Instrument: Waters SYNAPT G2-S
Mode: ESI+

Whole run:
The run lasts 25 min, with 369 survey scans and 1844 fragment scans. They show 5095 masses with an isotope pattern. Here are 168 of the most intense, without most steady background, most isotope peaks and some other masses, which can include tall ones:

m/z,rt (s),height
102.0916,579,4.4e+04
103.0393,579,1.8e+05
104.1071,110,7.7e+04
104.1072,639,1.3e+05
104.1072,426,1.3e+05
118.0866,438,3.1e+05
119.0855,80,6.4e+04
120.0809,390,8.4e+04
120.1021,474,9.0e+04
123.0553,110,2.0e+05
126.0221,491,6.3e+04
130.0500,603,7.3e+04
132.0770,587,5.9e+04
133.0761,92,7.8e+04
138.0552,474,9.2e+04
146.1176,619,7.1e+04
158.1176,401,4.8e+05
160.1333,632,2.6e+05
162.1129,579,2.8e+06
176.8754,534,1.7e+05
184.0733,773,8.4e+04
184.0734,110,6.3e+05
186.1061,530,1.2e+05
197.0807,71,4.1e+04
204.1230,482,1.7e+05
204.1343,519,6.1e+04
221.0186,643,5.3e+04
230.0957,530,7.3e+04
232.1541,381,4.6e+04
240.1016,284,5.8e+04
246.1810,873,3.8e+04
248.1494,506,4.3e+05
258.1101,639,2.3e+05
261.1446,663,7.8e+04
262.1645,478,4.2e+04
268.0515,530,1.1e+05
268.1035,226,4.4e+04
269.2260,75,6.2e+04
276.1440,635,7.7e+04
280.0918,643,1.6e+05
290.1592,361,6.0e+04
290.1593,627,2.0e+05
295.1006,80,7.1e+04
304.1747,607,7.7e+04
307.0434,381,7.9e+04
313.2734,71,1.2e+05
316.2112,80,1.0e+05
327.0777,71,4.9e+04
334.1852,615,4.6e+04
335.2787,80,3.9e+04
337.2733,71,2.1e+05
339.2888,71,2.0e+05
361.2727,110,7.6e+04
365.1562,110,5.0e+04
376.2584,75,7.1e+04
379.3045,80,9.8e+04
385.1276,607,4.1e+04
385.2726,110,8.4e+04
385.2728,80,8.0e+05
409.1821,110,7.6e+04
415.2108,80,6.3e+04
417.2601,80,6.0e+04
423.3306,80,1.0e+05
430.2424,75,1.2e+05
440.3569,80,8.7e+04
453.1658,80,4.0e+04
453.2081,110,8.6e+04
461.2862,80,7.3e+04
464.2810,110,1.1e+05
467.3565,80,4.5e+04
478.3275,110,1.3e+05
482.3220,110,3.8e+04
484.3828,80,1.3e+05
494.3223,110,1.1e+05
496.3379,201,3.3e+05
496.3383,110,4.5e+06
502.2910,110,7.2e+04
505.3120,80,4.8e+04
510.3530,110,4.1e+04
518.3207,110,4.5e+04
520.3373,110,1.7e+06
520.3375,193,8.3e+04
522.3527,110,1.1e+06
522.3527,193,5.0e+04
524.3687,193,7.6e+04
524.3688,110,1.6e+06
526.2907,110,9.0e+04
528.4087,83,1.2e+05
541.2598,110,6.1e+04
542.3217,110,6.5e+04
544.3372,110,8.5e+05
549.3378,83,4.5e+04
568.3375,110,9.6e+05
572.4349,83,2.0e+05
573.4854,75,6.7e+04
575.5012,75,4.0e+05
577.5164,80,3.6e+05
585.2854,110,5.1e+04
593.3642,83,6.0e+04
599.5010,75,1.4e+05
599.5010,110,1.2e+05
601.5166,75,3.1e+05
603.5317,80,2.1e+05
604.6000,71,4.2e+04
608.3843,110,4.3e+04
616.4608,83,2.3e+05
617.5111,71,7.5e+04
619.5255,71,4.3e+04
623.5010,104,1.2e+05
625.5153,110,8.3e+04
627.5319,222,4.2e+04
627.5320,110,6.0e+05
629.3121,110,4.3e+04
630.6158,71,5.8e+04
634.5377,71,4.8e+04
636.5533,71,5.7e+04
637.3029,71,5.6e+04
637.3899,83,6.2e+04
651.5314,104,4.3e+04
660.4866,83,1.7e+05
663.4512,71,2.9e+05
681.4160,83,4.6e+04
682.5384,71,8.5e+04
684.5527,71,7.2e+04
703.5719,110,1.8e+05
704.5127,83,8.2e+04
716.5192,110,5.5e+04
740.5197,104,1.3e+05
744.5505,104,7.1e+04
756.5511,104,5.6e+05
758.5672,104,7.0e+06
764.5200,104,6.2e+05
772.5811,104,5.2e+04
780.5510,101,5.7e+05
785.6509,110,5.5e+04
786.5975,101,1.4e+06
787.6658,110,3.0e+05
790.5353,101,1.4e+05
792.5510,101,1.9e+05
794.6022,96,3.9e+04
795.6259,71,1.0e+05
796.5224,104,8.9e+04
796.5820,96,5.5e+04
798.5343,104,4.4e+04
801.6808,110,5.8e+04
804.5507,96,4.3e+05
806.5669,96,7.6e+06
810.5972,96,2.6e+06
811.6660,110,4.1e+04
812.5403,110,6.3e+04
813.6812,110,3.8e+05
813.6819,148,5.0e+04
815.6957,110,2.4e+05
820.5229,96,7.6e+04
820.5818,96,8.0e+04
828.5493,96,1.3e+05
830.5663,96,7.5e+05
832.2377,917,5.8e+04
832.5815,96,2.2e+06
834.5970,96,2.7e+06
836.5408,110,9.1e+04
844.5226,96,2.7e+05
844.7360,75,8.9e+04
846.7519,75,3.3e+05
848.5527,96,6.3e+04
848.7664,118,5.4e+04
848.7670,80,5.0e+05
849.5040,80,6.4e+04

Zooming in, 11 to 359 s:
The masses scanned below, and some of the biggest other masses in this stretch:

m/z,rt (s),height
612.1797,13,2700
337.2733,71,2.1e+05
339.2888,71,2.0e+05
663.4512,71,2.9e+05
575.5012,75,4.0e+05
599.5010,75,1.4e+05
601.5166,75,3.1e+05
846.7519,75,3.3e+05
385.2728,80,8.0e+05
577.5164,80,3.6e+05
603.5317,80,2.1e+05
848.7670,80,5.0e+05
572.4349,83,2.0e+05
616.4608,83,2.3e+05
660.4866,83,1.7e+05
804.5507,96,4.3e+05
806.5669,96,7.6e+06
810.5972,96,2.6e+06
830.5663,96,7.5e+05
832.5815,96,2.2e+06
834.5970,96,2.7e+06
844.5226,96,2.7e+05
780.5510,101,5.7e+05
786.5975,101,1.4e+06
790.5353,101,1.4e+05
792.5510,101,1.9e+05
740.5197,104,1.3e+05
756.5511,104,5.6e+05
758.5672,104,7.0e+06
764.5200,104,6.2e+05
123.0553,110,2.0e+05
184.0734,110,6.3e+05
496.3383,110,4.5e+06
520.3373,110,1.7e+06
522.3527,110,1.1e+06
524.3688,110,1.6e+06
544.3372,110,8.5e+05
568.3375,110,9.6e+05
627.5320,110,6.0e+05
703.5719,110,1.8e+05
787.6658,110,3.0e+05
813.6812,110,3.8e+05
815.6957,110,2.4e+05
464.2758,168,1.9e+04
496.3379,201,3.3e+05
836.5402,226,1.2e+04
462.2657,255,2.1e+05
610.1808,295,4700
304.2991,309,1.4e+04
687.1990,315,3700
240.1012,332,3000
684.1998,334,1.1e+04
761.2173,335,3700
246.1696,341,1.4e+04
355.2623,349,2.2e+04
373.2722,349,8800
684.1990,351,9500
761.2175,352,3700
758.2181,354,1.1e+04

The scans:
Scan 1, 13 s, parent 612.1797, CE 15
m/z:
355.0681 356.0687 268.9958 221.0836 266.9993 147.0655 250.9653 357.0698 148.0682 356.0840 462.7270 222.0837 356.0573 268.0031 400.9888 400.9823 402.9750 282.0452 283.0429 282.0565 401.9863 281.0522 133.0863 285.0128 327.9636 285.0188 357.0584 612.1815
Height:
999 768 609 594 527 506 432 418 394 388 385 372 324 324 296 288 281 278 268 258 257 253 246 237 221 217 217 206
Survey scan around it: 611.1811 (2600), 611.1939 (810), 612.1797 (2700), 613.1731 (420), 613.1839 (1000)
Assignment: By mass alone: 147.0655 C6H11O4+, 133.0863 C6H13O3+.

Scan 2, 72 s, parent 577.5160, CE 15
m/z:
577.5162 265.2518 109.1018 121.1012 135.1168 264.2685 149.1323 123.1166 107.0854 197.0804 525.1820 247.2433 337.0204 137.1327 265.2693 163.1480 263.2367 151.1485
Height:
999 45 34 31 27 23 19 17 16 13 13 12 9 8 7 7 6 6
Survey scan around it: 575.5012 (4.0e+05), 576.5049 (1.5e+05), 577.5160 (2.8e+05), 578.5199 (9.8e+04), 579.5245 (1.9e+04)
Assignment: By mass alone: 163.1480 C12H19+, 151.1485 C11H19+, 149.1323 C11H17+, 137.1327 C10H17+, 135.1168 C10H15+, 123.1166 C9H15+, 121.1012 C9H13+, 109.1018 C8H13+, 107.0854 C8H11+.

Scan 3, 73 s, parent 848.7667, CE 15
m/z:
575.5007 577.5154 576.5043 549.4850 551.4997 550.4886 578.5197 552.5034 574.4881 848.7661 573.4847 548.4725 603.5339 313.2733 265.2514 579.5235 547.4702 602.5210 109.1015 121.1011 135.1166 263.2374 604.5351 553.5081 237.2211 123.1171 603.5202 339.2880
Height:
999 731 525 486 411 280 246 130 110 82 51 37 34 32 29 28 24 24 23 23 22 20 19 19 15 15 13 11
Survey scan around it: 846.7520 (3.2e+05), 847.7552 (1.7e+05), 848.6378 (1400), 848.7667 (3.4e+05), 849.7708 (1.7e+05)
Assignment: Ion formula C53H102NO6+; adduct and structure open. A better scan would help confirm this.

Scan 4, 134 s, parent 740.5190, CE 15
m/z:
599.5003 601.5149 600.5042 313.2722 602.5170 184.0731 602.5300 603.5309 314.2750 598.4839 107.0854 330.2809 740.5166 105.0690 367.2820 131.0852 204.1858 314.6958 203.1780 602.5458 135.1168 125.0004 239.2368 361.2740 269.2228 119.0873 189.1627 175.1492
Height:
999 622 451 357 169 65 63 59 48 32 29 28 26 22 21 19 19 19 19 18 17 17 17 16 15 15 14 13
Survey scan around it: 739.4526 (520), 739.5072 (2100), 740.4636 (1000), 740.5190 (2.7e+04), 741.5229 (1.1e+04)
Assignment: Ion formula C41H75NO8P+; adduct and structure open. A better scan would help confirm this.

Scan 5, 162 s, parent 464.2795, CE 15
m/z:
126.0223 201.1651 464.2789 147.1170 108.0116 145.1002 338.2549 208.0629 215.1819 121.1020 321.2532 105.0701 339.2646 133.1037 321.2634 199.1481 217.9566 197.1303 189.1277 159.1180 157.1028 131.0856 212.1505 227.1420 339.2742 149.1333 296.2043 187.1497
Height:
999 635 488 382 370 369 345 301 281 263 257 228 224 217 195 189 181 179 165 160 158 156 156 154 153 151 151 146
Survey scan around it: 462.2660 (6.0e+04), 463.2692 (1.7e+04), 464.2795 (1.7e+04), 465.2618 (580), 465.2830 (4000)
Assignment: Ion formula C26H42NO4S+; adduct and structure open. A better scan would help confirm this.

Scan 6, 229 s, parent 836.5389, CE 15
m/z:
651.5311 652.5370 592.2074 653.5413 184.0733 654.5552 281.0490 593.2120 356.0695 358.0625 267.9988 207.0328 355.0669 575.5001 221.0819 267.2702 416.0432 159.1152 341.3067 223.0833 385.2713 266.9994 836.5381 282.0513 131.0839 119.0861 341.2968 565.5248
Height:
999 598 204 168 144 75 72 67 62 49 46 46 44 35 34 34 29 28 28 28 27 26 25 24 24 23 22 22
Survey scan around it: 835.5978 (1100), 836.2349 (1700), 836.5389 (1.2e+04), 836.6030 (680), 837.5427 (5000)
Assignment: Ion formula C46H79NO10P+; adduct and structure open.

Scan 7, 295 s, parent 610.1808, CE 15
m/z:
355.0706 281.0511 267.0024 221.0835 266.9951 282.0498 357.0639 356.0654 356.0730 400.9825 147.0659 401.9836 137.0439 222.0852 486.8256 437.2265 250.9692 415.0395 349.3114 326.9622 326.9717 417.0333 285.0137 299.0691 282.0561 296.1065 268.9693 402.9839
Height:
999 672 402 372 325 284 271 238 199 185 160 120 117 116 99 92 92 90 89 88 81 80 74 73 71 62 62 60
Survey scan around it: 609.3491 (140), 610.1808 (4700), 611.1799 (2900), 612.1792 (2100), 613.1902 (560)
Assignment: By mass alone: 147.0659 C6H11O4+.

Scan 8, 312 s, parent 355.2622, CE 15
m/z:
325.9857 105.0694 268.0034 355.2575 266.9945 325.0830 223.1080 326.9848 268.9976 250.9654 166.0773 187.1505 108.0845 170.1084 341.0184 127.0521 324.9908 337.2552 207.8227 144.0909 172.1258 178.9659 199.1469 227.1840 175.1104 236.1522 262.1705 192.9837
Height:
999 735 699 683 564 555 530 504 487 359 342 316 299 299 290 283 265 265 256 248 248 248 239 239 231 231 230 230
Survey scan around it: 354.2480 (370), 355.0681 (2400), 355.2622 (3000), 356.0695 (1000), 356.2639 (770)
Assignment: Unassigned. The spectrum may be mixed.

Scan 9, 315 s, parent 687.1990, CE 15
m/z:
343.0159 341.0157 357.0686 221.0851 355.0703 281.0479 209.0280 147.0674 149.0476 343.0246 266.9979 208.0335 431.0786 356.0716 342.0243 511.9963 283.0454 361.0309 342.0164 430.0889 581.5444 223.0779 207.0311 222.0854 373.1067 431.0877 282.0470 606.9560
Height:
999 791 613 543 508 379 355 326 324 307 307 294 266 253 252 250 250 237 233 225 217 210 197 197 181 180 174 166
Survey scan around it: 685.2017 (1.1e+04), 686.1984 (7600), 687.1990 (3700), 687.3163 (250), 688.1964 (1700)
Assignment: No annotation.

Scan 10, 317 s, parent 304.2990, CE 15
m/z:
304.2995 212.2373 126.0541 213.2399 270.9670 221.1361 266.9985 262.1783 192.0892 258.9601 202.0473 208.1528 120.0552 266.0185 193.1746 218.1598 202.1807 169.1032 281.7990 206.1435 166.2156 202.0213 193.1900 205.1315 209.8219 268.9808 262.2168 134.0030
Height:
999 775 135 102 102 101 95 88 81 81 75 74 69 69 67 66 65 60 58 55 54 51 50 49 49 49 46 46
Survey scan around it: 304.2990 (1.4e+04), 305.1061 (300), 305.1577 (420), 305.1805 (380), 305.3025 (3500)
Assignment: Tentatively Benzododecinium, CCCCCCCCCCCC[N+](C)(C)Cc1ccccc1 or a related isomer (C21H38N, [M]+).

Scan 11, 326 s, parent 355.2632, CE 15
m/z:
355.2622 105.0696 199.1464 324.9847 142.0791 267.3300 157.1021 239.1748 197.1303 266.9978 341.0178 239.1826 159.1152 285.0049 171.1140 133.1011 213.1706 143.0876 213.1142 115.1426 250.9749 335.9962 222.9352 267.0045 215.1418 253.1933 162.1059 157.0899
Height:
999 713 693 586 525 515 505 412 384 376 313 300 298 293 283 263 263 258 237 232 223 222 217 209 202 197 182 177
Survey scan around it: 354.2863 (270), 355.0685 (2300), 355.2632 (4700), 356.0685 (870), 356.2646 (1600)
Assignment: Ion formula C24H35O2+; adduct and structure open. A better scan would help confirm this. Some main peaks are unassigned, so the spectrum may be mixed.

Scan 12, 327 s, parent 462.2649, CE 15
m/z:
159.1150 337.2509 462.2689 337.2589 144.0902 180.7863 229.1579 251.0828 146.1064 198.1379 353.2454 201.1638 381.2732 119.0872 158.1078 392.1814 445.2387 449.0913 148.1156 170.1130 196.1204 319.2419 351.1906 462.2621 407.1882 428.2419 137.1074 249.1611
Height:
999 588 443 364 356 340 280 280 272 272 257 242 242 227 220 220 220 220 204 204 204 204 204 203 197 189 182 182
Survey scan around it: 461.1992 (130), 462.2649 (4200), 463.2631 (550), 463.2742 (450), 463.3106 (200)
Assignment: Best ion formula, uncertain: C26H40NO4S+. A better scan would help confirm this. Some main peaks are unassigned, so the spectrum may be mixed.

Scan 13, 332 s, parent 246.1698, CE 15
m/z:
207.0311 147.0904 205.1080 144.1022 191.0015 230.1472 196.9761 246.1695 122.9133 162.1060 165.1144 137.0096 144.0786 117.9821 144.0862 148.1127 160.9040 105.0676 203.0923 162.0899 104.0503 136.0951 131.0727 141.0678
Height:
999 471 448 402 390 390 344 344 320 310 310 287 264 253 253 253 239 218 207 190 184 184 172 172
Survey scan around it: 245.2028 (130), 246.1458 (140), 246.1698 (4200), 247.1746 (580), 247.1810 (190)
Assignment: Best ion formula, uncertain: C12H24NO4+. A better scan would help confirm this. Some main peaks are unassigned, so the spectrum may be mixed.

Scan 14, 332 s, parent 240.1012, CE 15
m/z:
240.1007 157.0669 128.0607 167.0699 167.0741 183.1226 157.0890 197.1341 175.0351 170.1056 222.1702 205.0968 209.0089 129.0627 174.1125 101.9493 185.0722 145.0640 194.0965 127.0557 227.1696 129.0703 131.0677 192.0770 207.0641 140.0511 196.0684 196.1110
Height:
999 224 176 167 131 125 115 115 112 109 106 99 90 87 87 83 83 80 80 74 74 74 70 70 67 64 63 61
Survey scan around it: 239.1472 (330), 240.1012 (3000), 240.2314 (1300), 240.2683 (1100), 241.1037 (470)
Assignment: Neutral losses: CH2O2 to 194.0965. By mass alone: 174.1125 C8H16NO3+, 129.0703 C10H9+. The spectrum may be mixed.

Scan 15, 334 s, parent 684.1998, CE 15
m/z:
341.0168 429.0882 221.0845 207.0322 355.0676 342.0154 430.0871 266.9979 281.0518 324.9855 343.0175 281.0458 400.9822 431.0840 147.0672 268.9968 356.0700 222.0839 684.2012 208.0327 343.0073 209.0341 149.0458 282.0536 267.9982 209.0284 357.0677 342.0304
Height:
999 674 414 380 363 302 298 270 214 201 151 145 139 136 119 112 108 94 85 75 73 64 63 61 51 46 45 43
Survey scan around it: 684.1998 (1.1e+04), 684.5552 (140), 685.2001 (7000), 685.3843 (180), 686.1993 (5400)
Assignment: By mass alone: 149.0458 C6H5N4O+, 147.0672 C7H7N4+.

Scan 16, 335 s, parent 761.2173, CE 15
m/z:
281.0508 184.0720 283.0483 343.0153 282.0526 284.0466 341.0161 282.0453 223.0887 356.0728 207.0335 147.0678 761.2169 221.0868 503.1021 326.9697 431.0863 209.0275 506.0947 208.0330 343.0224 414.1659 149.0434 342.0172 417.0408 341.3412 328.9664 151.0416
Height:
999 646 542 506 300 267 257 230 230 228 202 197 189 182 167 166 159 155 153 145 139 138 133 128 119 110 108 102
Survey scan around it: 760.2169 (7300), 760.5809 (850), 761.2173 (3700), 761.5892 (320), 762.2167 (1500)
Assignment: Likely siloxane background ion. A better scan would help confirm this. Confidence 0.93. The spectrum may be mixed.

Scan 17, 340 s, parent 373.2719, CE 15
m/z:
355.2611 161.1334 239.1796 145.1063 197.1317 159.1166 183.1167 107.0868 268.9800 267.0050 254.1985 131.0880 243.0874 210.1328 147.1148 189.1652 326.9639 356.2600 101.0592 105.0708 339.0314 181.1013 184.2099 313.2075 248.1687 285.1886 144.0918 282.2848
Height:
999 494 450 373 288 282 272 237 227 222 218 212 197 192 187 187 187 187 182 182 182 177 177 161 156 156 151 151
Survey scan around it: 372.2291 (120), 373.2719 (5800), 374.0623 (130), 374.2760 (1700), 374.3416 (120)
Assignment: Ion formula C24H37O3+; adduct and structure open. Some main peaks are unassigned, so the spectrum may be mixed.

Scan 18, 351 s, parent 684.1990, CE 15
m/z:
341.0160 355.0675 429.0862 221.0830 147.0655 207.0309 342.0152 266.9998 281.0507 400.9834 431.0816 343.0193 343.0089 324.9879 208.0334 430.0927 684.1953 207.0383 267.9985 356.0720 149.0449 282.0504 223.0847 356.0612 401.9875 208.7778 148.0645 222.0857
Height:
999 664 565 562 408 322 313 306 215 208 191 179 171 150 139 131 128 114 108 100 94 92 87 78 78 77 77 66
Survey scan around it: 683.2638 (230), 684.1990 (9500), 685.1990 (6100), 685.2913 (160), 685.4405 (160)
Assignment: By mass alone: 149.0449 C5H9O5+, 147.0655 C6H11O4+.

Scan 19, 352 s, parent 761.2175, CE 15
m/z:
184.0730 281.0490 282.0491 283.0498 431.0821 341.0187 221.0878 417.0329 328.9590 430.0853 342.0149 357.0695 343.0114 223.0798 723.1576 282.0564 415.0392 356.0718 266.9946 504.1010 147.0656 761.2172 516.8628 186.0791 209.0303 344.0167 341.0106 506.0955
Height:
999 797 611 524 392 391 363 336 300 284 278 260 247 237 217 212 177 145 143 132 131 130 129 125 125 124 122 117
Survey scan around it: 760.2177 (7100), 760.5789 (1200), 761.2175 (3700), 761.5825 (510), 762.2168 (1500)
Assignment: Likely siloxane background ion. A better scan would help confirm this. Confidence 0.93.

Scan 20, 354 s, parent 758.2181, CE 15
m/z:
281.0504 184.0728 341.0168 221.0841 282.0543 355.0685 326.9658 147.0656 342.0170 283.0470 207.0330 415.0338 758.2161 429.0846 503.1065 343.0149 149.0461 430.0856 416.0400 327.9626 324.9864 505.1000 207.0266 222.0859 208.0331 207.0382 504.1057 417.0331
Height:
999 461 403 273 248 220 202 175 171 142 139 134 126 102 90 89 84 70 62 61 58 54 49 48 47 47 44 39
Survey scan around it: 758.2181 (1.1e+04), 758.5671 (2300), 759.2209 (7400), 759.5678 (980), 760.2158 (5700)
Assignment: By mass alone: 149.0461 C6H5N4O+, 147.0656 C6H11O4+.

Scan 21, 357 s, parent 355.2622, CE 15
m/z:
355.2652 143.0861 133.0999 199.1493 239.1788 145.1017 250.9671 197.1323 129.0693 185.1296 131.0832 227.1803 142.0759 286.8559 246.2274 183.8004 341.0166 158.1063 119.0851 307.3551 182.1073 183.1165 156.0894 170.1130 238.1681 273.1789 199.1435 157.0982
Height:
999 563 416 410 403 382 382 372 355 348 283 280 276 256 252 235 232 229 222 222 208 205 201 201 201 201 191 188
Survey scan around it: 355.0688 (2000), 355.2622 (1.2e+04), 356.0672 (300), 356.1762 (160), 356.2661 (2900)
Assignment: Best ion formula, uncertain: C24H35O2+. Some main peaks are unassigned, so the spectrum may be mixed.

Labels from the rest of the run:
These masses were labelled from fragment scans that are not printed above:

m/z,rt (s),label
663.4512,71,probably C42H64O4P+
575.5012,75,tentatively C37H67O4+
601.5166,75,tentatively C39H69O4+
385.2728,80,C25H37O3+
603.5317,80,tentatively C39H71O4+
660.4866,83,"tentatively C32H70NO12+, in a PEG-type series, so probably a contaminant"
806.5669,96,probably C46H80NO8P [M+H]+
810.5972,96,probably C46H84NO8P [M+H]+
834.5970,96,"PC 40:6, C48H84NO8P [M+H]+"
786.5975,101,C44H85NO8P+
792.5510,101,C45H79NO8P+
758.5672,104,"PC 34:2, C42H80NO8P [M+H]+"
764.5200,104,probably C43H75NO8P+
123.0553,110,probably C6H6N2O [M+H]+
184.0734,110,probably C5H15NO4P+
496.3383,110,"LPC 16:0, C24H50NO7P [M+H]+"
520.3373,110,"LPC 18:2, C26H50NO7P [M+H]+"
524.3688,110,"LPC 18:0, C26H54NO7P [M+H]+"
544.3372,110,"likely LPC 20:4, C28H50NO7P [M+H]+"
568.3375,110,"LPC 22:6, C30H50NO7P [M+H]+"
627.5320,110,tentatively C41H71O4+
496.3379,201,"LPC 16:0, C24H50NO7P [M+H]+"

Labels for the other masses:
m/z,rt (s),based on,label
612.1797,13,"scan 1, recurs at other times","unlabelled (perhaps background, or a peak's tail)"
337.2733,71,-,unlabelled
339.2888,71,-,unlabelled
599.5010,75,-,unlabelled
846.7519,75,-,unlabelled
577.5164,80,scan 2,unlabelled
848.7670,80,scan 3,probably C53H102NO6+
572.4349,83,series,"probably an ethoxylated polymer, one of a series 44.026 Da apart in neutral mass"
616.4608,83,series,"probably an ethoxylated polymer, one of a series 44.026 Da apart in neutral mass"
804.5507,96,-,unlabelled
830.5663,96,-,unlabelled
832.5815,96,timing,probably [M+Na]+ of the molecule that gives 810.5972 (C46H84NO8P)
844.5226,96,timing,probably [M+K]+ of the molecule that gives 806.5669 (C46H80NO8P)
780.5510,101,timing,probably [M+Na]+ of the molecule that gives 758.5672 (PC 34:2)
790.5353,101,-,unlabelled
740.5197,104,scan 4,probably C41H75NO8P+
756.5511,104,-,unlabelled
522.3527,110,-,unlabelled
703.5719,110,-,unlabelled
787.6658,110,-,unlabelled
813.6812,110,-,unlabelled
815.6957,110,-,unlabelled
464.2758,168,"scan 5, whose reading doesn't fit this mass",unlabelled
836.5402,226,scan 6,probably C46H79NO10P+
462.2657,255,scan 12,tentatively C26H40NO4S+ (the spectrum may be mixed)
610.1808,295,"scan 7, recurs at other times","unlabelled (perhaps background, or a peak's tail)"
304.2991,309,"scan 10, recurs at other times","tentatively Benzododecinium or an isomer, C21H38N [M]+, usually a lab contaminant (perhaps background, or a peak's tail)"
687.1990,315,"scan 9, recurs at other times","unlabelled (perhaps background, or a peak's tail)"
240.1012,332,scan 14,unlabelled
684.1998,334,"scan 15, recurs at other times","unlabelled (perhaps background, or a peak's tail)"
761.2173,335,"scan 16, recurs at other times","probably a siloxane background ion (perhaps background, or a peak's tail)"
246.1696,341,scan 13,tentatively C12H24NO4+ (the spectrum may be mixed)
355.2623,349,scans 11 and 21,probably C24H35O2+ (the spectrum may be mixed)
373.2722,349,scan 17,probably C24H37O3+ (the spectrum may be mixed)
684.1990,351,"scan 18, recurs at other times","unlabelled (perhaps background, or a peak's tail)"
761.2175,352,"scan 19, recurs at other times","probably a siloxane background ion (perhaps background, or a peak's tail)"
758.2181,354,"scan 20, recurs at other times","unlabelled (perhaps background, or a peak's tail)"

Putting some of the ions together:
- At 96 s, 2 masses probably come from one molecule, C46H80NO8P: 806.5669 [M+H]+ and 844.5226 [M+K]+.
- At 96 s, 2 masses probably come from one molecule, C46H84NO8P: 810.5972 [M+H]+ and 832.5815 [M+Na]+.
- At 104 s, 2 masses probably come from one molecule, PC 34:2 (C42H80NO8P): 758.5672 [M+H]+ and 780.5510 [M+Na]+.